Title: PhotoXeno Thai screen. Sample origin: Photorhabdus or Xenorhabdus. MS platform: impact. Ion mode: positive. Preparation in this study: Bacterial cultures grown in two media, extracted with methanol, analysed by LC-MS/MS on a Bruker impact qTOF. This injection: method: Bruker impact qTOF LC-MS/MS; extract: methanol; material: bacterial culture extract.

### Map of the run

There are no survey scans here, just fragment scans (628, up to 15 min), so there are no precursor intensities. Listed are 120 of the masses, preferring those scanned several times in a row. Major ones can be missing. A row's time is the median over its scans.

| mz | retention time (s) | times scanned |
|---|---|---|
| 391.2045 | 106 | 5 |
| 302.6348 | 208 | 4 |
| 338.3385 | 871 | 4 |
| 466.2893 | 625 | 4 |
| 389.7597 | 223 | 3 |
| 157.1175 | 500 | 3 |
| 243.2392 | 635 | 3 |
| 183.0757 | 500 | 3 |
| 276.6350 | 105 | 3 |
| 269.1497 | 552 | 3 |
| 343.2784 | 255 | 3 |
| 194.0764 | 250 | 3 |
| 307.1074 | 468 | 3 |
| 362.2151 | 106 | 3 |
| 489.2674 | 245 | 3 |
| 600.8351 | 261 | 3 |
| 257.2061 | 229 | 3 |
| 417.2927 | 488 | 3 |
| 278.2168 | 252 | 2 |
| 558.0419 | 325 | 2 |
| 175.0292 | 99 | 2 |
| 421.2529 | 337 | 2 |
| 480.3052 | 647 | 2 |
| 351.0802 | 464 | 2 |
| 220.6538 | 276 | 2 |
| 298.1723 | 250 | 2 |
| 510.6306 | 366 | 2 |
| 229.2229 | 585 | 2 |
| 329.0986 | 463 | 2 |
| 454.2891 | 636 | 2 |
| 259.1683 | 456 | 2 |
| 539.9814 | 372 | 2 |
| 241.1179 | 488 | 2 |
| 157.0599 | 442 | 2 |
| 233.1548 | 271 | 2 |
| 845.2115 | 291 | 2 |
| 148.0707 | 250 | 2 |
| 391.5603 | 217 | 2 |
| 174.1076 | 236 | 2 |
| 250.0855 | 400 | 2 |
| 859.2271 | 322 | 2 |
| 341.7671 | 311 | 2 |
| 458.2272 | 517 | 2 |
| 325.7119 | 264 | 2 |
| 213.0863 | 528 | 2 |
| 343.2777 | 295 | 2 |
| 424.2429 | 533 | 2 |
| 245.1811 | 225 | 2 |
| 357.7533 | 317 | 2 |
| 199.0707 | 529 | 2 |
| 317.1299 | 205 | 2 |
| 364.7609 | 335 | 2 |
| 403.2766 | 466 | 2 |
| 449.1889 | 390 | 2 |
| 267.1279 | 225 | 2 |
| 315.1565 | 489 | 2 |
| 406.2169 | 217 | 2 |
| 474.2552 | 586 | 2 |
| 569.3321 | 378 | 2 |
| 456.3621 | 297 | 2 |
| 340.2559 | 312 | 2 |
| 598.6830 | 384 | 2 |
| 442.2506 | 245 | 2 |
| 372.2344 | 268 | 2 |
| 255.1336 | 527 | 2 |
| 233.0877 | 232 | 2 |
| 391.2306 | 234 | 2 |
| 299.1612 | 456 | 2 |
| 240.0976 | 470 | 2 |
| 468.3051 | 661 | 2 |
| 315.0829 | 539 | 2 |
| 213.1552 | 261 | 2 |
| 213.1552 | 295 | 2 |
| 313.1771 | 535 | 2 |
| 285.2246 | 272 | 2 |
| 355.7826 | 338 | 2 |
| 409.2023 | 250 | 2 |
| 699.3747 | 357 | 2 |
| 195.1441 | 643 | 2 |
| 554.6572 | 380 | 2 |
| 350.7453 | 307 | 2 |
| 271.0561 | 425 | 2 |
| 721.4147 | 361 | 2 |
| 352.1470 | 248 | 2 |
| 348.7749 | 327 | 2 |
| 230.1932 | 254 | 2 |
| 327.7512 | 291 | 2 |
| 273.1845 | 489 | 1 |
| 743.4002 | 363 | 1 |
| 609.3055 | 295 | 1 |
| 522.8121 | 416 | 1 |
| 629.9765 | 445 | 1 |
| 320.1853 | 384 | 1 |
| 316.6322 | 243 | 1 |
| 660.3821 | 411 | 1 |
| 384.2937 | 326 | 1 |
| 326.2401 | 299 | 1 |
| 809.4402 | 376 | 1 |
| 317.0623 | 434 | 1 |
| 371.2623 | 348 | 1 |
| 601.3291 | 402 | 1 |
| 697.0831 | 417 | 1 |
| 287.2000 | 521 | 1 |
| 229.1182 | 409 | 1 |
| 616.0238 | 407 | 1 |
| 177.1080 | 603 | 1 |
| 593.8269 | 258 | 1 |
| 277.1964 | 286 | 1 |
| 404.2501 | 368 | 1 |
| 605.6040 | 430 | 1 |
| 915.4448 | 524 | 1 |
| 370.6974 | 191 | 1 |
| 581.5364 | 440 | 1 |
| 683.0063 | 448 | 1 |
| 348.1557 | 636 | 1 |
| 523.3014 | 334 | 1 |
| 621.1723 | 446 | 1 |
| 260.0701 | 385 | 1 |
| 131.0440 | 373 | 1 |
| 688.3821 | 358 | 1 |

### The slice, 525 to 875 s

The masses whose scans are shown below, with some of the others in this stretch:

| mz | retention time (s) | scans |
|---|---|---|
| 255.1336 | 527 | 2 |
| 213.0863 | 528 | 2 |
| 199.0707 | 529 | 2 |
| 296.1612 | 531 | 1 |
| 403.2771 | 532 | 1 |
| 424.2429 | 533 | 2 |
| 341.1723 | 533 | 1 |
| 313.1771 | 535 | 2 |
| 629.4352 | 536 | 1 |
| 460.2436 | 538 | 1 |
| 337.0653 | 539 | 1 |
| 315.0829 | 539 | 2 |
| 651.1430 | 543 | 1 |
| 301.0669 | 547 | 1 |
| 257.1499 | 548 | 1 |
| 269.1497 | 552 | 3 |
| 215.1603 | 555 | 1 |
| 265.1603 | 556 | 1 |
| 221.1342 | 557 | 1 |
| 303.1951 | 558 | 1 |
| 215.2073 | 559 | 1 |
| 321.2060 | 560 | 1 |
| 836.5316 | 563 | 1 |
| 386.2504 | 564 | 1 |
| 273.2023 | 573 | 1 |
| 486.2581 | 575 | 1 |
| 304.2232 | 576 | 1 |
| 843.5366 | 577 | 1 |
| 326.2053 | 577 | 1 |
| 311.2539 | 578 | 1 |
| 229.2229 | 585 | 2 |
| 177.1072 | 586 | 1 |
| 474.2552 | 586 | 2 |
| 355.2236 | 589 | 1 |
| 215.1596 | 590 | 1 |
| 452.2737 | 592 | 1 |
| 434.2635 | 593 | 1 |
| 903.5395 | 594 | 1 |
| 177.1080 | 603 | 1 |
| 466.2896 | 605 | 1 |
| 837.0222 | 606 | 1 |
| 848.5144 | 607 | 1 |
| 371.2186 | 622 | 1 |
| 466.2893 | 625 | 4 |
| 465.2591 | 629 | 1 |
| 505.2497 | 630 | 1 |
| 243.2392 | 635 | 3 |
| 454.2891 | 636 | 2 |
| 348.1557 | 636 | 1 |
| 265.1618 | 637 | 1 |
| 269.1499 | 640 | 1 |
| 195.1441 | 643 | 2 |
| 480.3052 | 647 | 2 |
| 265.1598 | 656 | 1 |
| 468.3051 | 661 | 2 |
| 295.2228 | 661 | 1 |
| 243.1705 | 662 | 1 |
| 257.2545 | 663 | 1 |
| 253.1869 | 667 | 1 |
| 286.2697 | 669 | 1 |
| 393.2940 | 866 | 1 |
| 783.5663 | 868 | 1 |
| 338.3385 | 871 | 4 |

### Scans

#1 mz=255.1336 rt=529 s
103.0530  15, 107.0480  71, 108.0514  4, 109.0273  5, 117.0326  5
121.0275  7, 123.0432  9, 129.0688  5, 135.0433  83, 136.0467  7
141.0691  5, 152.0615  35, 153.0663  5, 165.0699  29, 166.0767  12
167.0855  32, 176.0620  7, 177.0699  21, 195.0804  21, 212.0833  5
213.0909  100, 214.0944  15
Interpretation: Candidate ion formulas, none certain: C17H19O2+ 0.42.

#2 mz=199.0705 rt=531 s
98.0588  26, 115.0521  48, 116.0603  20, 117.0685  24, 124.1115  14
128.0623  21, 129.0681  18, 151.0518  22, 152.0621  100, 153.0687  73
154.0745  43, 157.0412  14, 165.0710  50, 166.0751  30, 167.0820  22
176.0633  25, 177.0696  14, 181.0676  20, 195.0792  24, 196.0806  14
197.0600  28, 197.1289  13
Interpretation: Not annotated.

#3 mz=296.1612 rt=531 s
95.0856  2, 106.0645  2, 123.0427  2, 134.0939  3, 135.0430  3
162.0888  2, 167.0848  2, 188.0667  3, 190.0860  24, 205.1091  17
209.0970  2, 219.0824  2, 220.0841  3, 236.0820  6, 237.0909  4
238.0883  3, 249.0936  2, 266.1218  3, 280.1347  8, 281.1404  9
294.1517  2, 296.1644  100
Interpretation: Candidate ion formulas, none certain: C19H22NO2+ 0.78. If right, neutral C19H21NO2, [M+H]+. Assuming C19H22NO2+: assigned ions: 280.1347 C18H18NO2+, 237.0909 C16H13O2+, 209.0970 C15H13O+, 190.0860 C11H12NO2+, 167.0848 C13H11+, 162.0888 C10H12NO+, 135.0430 C8H7O2+, 134.0939 C9H12N+, 123.0427 C7H7O2+, 106.0645 C7H8N+, 95.0856 C7H11+.

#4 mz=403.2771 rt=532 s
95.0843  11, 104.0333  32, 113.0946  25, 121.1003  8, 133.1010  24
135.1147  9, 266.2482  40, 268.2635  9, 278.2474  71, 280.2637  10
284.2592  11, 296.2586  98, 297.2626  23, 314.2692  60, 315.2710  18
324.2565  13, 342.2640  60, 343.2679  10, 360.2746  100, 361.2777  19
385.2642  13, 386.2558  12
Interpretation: Ion C20H39N2O6+, likely [M+H]+ of C20H38N2O6; structure open. A better scan would help confirm this. (p = 0.78).
Fragment ions:
- 95.0843 C7H11+
- 104.0333 C3H6NO3+
- 113.0946 C7H13O+
- 121.1003 C9H13+
- 133.1010 C10H13+
- 135.1147 C10H15+
- 266.2482 C17H32NO+
- 268.2635 C17H34NO+
- 278.2474 C18H32NO+
- 280.2637 C18H34NO+
- 284.2592 C17H34NO2+
- 296.2586 C18H34NO2+
- 314.2692 C18H36NO3+
- 342.2640 C19H36NO4+
- 360.2746 C19H38NO5+
- 385.2642 C20H37N2O5+
- 386.2558 C20H36NO6+

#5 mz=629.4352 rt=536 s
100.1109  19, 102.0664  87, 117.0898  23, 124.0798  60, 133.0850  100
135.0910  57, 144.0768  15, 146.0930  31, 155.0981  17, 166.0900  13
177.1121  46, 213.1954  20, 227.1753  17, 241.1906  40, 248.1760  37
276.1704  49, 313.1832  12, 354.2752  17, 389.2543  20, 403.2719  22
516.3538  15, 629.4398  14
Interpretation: Fragments with one fitting formula: 100.1109 C6H14N+.

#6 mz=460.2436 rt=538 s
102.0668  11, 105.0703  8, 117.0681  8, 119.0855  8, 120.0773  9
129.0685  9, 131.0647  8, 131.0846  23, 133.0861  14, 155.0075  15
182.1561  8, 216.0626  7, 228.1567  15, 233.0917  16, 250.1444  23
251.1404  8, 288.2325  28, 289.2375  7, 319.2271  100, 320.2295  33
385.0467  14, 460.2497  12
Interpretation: Level 3: LPE 17:4 | C22H38NO7P | [M+H]+.
Fragment ions:
- 105.0703 C8H9+
- 117.0681 C9H9+
- 119.0855 C9H11+
- 129.0685 C10H9+
- 131.0846 C10H11+
- 133.0861 C6H13O3+
- 228.1567 C12H22NO3+
- 233.0917 C10H18O4P+
- 250.1444 C14H20NO3+
- 288.2325 C19H30NO+
- 319.2271 C20H31O3+

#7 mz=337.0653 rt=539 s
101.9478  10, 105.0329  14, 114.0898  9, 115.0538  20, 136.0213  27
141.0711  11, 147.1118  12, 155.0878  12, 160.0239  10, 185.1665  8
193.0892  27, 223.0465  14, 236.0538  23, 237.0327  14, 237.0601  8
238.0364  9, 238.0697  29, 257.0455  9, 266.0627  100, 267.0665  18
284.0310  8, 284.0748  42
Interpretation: Tentative composition C17H14NaO6+. Another ion of the same compound would help confirm this. Much of the strong signal is not assigned to this ion.

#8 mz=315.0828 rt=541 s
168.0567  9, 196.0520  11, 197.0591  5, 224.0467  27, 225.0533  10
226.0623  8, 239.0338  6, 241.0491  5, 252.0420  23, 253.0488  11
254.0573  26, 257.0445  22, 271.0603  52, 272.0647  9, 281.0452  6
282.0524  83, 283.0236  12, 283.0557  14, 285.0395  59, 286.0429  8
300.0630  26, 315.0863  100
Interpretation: Level 3: related to the [M+H]+ ion of Obtusin, COc1cc2c(c(O)c1OC)C(=O)c1c(cc(C)c(O)c1OC)C2=O, with -CH2O (-30.0106 Da). Likely C17H14O6, observed as [M+H]+. The link is tentative.
Fragment ions:
- 241.0491 C14H9O4+
- 253.0488 C15H9O4+
- 257.0445 C14H9O5+
- 271.0603 C15H11O5+
- 285.0395 C15H9O6+
- 315.0863 C17H15O6+ (precursor)

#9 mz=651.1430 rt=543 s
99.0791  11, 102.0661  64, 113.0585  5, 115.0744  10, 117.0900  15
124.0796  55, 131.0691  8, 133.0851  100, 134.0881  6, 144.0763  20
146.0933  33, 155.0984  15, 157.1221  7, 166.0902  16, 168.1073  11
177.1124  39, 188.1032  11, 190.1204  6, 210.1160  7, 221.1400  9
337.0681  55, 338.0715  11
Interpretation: Appears at about the same time as scan 8, and together they fit one molecule, C17H14O6, as [M+H]+ there and [2M+Na]+ here. That would make the ion C34H28NaO12+.
Fragment ions:
- 99.0791 C6H11O+
- 115.0744 C6H11O2+
- 117.0900 C6H13O2+
- 131.0691 C6H11O3+
- 133.0851 C6H13O3+

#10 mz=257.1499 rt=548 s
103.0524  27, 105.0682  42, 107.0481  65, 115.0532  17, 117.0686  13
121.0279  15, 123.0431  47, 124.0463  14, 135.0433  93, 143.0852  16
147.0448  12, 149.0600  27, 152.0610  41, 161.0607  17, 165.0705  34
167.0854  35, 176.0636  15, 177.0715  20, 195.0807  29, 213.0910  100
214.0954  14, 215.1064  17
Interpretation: Candidate ion formulas, none certain: C17H21O2+ 0.35.

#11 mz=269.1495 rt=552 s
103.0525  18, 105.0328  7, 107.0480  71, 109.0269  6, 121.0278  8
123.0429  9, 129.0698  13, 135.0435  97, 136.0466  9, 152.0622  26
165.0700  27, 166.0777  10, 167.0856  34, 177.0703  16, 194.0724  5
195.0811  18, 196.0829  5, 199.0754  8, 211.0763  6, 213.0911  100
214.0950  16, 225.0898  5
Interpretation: Tentative composition C18H21O2+. A better scan would help confirm this. (p = 0.70).
Fragment ions:
- 103.0525 C8H7+
- 105.0328 C7H5O+
- 107.0480 C7H7O+
- 109.0269 C6H5O2+
- 121.0278 C7H5O2+
- 123.0429 C7H7O2+
- 129.0698 C10H9+
- 135.0435 C8H7O2+
- 165.0700 C13H9+
- 167.0856 C13H11+
- 195.0811 C14H11O+
- 199.0754 C13H11O2+
- 211.0763 C14H11O2+
- 213.0911 C14H13O2+
- 225.0898 C15H13O2+

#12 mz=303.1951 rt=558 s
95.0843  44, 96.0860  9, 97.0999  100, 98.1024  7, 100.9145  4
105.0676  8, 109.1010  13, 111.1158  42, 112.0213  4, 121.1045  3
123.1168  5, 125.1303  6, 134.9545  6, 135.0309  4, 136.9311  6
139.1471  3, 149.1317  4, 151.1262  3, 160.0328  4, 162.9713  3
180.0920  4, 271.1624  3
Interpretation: Candidate ion formulas, none certain: C19H27O3+ 0.55. Assuming C19H27O3+: fragments: 125.1303 C9H17+, 123.1168 C9H15+, 111.1158 C8H15+, 109.1010 C8H13+, 105.0676 C8H9+, 97.0999 C7H13+, 95.0843 C7H11+.

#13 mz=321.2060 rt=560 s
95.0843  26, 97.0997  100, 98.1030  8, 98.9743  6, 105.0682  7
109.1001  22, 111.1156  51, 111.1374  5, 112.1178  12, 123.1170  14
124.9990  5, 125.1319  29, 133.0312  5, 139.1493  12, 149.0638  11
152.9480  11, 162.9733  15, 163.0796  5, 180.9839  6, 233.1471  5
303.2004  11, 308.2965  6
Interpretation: Candidate ion formulas, none certain: C16H33O4S+ 0.24. Fragments with one fitting formula: 125.1319 C9H17+, 123.1170 C9H15+, 111.1156 C8H15+, 97.0997 C7H13+.

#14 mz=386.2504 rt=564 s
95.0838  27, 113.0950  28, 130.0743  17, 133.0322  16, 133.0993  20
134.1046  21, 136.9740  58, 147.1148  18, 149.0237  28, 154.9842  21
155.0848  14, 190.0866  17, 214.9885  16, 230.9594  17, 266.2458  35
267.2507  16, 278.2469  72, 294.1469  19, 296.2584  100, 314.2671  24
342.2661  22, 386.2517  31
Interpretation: Tentative composition C20H36NO6+. (p = 0.68).
Fragment ions:
- 95.0838 C7H11+
- 113.0950 C7H13O+
- 133.0993 C10H13+
- 147.1148 C11H15+
- 149.0237 C8H5O3+
- 155.0848 C12H11+
- 190.0866 C11H12NO2+
- 266.2458 C17H32NO+
- 278.2469 C18H32NO+
- 296.2584 C18H34NO2+
- 314.2671 C18H36NO3+
- 386.2517 C20H36NO6+ (precursor)

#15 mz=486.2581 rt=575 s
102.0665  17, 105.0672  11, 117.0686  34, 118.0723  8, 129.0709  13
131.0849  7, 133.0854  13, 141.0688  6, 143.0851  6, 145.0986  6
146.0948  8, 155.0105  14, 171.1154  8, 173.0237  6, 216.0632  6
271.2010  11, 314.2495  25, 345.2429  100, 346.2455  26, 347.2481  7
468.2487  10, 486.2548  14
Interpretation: lysophosphatidylethanolamine; LPE 19:5; C24H40NO7P; [M+H]+.
Fragment ions:
- 117.0686 C9H9+
- 129.0709 C10H9+
- 131.0849 C10H11+
- 141.0688 C11H9+
- 143.0851 C11H11+
- 145.0986 C11H13+
- 146.0948 C10H12N+
- 171.1154 C13H15+
- 271.2010 C19H27O+
- 314.2495 C21H32NO+
- 345.2429 C22H33O3+
- 468.2487 C24H39NO6P+
- 486.2548 C24H41NO7P+ (precursor)

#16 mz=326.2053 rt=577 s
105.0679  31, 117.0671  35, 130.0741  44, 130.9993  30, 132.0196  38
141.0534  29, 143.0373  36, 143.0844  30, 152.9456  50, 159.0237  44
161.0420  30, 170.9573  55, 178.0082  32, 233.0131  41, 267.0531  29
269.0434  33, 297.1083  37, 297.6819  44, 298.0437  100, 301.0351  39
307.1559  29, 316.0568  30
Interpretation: Tentative composition C19H29NNaO2+. Another ion of the same compound would help confirm this. Much of the strong signal is not assigned to this ion.

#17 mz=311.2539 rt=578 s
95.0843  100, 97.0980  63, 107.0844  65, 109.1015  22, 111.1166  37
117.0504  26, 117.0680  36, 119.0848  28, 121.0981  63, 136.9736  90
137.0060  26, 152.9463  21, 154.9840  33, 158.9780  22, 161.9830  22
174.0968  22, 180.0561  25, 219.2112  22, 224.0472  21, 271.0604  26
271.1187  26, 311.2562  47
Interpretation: Tentative composition C19H35O3+. A better scan would help confirm this. Much of the strong signal is not assigned to this ion.

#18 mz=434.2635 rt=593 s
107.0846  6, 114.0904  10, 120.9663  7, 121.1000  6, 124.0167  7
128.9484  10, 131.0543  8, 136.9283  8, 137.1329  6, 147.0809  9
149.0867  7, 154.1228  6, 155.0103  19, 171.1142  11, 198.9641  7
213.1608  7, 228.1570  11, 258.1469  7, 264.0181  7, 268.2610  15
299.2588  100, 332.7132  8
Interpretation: A weak lead: LPE 16:1, C21H42NO7P, [M+H-H2O]+. Another ion of the same compound would help confirm this. (p = 0.57).
Fragment ions:
- 107.0846 C8H11+
- 114.0904 C6H12NO+
- 120.9663 C2H2O4P+
- 121.1000 C9H13+
- 137.1329 C10H17+
- 147.0809 C10H11O+
- 154.1228 C9H16NO+
- 171.1142 C13H15+
- 213.1608 C16H21+
- 228.1570 C12H22NO3+
- 258.1469 C9H25NO5P+
- 268.2610 C17H34NO+
- 299.2588 C18H35O3+

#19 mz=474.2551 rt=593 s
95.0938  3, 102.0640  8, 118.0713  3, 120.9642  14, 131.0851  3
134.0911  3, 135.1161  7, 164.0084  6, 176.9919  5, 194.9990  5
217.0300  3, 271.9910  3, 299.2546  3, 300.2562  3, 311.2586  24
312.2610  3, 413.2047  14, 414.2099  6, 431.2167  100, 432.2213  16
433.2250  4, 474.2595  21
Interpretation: A weak lead: LPE 16:1, C21H42NO7P, [M+Na]+. (p = 0.50).
Fragment ions:
- 135.1161 C10H15+
- 311.2586 C19H35O3+
- 413.2047 C19H35NaO6P+
- 431.2167 C19H37NaO7P+
- 474.2595 C21H42NNaO7P+ (precursor)

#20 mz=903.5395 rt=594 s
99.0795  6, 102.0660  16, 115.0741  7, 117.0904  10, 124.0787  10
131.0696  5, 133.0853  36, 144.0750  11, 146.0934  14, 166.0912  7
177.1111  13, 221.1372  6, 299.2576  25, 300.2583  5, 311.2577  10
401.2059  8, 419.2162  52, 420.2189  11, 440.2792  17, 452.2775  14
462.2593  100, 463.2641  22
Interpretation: Comes out with scan 18, and the two masses fit one molecule, C21H42NO7P, as [M+H-H2O]+ there and [2M+H]+ here. So this ion is probably C42H85N2O14P2+.
Fragment ions:
- 99.0795 C6H11O+
- 115.0741 C6H11O2+
- 117.0904 C6H13O2+
- 131.0696 C6H11O3+
- 133.0853 C6H13O3+
- 177.1111 C8H17O4+
- 221.1372 C10H21O5+

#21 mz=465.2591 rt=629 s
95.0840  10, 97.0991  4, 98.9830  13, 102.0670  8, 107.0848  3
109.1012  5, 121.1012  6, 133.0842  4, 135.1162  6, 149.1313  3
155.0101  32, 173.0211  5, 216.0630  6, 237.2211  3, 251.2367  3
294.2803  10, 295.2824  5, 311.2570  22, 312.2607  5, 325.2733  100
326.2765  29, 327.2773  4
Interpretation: Tentative composition C22H42O8P+. (p = 0.61).
Fragment ions:
- 95.0840 C7H11+
- 98.9830 H4O4P+
- 109.1012 C8H13+
- 121.1012 C9H13+
- 133.0842 C6H13O3+
- 135.1162 C10H15+
- 311.2570 C19H35O3+
- 325.2733 C20H37O3+

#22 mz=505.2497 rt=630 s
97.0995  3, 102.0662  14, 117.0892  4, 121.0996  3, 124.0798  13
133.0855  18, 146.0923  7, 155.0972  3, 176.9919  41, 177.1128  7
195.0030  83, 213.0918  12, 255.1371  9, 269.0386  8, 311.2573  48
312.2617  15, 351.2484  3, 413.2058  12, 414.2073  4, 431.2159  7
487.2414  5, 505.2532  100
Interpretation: Ion C22H43NaO9P+, likely [M+Na]+ of C22H43O9P; structure open. (p = 0.99). Class: Glycerophospholipids.
Fragment ions:
- 97.0995 C7H13+
- 117.0892 C6H13O2+
- 133.0855 C6H13O3+
- 177.1128 C8H17O4+
- 213.0918 C14H13O2+
- 487.2414 C22H41NaO8P+
- 505.2532 C22H43NaO9P+ (precursor)

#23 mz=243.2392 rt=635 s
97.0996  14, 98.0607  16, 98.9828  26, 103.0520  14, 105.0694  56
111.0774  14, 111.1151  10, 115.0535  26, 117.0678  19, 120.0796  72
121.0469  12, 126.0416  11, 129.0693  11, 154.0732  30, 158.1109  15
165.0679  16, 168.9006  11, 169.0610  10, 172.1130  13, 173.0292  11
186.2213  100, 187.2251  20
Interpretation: Candidate ion formulas, none certain: C14H31N2O+ 0.10. Fragments with one fitting formula: 111.1151 C8H15+, 97.0996 C7H13+.

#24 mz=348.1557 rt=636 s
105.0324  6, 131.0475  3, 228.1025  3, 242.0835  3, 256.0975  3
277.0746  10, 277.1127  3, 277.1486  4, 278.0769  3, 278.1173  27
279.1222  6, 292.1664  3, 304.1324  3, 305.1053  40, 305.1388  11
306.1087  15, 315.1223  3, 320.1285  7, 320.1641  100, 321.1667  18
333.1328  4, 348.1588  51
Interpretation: Candidate ion formulas, none certain: C22H22NO3+ 0.72. Assuming C22H22NO3+: fragment formulas: 320.1641 C21H22NO2+, 320.1285 C20H18NO3+, 278.1173 C18H16NO2+, 105.0324 C7H5O+. Mass differences fit CO to 320.1641.

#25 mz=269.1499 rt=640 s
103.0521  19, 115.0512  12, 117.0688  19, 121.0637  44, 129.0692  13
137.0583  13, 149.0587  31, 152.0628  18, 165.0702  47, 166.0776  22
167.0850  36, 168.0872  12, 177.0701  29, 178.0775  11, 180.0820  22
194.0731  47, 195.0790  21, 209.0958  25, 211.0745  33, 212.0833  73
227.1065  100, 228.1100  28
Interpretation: Level 4: C18H20O2 | [M+H]+.
Fragment ions:
- 103.0521 C8H7+
- 117.0688 C9H9+
- 121.0637 C8H9O+
- 129.0692 C10H9+
- 137.0583 C8H9O2+
- 149.0587 C9H9O2+
- 165.0702 C13H9+
- 167.0850 C13H11+
- 209.0958 C15H13O+
- 211.0745 C14H11O2+
- 227.1065 C15H15O2+

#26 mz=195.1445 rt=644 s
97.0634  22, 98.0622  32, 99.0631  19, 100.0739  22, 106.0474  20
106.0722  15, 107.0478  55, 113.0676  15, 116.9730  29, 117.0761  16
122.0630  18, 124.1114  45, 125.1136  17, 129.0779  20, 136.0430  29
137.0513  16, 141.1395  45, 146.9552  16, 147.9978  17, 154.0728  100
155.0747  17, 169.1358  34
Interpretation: Fragments with one fitting formula: 106.0474 C3H8NO3+.

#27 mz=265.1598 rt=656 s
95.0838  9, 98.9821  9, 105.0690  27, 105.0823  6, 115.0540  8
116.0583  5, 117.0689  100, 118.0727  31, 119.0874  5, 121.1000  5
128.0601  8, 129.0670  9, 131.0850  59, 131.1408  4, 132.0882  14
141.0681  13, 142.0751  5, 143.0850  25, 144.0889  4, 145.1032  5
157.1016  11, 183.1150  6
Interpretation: Tentative composition C19H21O+. The call may need more than this one scan. (p = 0.58).
Fragment ions:
- 95.0838 C7H11+
- 105.0690 C8H9+
- 115.0540 C9H7+
- 117.0689 C9H9+
- 121.1000 C9H13+
- 131.0850 C10H11+
- 141.0681 C11H9+
- 143.0850 C11H11+
- 157.1016 C12H13+
- 183.1150 C14H15+

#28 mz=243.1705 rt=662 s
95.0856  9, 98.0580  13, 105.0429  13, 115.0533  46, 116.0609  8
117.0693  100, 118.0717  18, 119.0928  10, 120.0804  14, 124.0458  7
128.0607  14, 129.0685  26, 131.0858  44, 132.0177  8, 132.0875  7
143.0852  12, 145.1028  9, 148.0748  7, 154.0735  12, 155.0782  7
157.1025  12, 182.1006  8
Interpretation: Candidate ion formulas, none certain: C12H23N2O3+ 0.12. Fragments with one fitting formula: 95.0856 C7H11+.

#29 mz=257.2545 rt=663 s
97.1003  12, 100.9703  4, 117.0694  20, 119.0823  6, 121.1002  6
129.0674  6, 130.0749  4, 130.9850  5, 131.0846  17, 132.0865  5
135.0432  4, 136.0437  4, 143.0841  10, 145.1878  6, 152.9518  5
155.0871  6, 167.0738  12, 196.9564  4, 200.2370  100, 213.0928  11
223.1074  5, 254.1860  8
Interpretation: Ion C15H33N2O+, likely [M+H]+ of C15H32N2O; structure open. A better scan would help confirm this. (p = 0.73).
Fragment ions:
- 97.1003 C7H13+
- 121.1002 C9H13+
- 200.2370 C13H30N+

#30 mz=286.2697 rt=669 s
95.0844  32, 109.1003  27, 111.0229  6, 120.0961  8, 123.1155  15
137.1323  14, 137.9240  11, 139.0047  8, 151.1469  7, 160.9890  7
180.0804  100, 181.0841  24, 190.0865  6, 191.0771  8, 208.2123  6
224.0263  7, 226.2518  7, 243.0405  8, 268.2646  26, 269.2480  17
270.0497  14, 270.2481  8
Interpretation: Tentative composition C17H36NO2+. A better scan would help confirm this. Much of the strong signal is not assigned to this ion.

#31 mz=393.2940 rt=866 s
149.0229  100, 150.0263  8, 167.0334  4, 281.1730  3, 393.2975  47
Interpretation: Ion C22H42NaO4+, likely [M+Na]+ of C22H42O4; structure open.

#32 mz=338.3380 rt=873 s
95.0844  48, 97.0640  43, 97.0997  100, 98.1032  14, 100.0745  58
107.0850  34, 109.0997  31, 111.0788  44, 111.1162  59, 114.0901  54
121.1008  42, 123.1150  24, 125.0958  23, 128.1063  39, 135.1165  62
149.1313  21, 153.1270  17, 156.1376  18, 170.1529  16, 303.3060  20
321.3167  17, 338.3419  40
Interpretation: A weak lead: FA 22:1 amide, C22H43NO, [M+H]+. (p = 0.51).
Fragment ions:
- 95.0844 C7H11+
- 97.0640 C6H9O+
- 97.0997 C7H13+
- 100.0745 C5H10NO+
- 107.0850 C8H11+
- 109.0997 C8H13+
- 111.0788 C7H11O+
- 111.1162 C8H15+
- 114.0901 C6H12NO+
- 121.1008 C9H13+
- 123.1150 C9H15+
- 125.0958 C8H13O+
- 128.1063 C7H14NO+
- 135.1165 C10H15+
- 149.1313 C11H17+
- 153.1270 C10H17O+
- 156.1376 C9H18NO+
- 170.1529 C10H20NO+
- 303.3060 C22H39+
- 321.3167 C22H41O+
- 338.3419 C22H44NO+ (precursor)

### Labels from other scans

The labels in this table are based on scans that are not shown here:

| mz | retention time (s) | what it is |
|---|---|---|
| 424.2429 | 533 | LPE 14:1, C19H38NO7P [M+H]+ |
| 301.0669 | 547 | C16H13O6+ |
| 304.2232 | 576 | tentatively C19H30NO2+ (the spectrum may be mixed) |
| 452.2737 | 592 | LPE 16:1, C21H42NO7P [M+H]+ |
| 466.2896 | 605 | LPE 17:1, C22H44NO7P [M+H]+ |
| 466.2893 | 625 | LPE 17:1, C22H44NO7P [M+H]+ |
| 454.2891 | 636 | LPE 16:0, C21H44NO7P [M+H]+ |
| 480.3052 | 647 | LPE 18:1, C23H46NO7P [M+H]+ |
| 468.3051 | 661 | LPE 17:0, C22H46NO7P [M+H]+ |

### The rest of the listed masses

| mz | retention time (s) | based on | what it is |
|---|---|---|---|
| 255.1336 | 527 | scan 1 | no label |
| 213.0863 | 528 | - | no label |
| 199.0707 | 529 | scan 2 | no label |
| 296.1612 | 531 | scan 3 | no label |
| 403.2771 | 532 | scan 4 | probably C20H38N2O6 [M+H]+ |
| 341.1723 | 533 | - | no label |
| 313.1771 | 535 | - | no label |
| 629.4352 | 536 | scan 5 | no label |
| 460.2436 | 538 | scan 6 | LPE 17:4, C22H38NO7P [M+H]+ |
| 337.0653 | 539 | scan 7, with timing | probably [M+Na]+ of the molecule that gives 315.0829 (C17H14O6) |
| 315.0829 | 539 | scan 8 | probably C17H14O6 [M+H]+ |
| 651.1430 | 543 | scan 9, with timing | probably [2M+Na]+ of the molecule that gives 315.0829 (C17H14O6) |
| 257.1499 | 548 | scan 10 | no label |
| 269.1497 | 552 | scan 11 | tentatively C18H21O2+ |
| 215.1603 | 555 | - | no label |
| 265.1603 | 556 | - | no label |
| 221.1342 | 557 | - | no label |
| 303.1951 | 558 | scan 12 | no label |
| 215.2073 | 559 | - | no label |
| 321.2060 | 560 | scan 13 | no label |
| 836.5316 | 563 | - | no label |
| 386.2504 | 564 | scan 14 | tentatively C20H36NO6+ |
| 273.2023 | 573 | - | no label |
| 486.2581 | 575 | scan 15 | LPE 19:5, C24H40NO7P [M+H]+ |
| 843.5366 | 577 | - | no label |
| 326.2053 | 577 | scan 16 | tentatively C19H29NNaO2+ (the spectrum may be mixed) |
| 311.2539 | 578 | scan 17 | tentatively C19H35O3+ (the spectrum may be mixed) |
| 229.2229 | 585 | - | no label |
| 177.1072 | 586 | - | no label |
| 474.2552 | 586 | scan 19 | tentatively LPE 16:1, C21H42NO7P [M+Na]+ |
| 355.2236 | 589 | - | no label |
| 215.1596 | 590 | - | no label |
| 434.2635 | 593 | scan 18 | tentatively LPE 16:1, C21H42NO7P [M+H-H2O]+ |
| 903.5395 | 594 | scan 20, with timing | probably [2M+H]+ of the molecule that gives 434.2635 (tentatively LPE 16:1) |
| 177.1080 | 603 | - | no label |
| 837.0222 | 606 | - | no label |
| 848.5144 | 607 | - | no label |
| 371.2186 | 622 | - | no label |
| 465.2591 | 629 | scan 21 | tentatively C22H42O8P+ |
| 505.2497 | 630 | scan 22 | probably C22H43O9P [M+Na]+ |
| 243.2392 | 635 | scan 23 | no label |
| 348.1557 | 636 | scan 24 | no label |
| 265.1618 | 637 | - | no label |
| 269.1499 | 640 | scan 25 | probably C18H20O2 [M+H]+ |
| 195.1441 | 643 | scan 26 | no label |
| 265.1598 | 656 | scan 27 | tentatively C19H21O+ |
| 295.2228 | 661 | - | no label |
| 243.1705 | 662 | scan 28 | no label |
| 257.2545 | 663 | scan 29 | probably C15H32N2O [M+H]+ |
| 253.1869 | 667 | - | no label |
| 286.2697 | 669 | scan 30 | tentatively C17H36NO2+ (the spectrum may be mixed) |
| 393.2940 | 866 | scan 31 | probably C22H42O4 [M+Na]+ |
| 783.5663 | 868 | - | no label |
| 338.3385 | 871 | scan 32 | tentatively FA 22:1 amide, C22H43NO [M+H]+, usually a lab contaminant |

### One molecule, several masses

- At 539 s, 3 masses probably come from one molecule, C17H14O6: 315.0829 [M+H]+, 337.0653 [M+Na]+ and 651.1430 [2M+Na]+.
- At 593 s, 2 masses probably come from one molecule, tentatively LPE 16:1 (C21H42NO7P): 434.2635 [M+H-H2O]+ and 903.5395 [2M+H]+.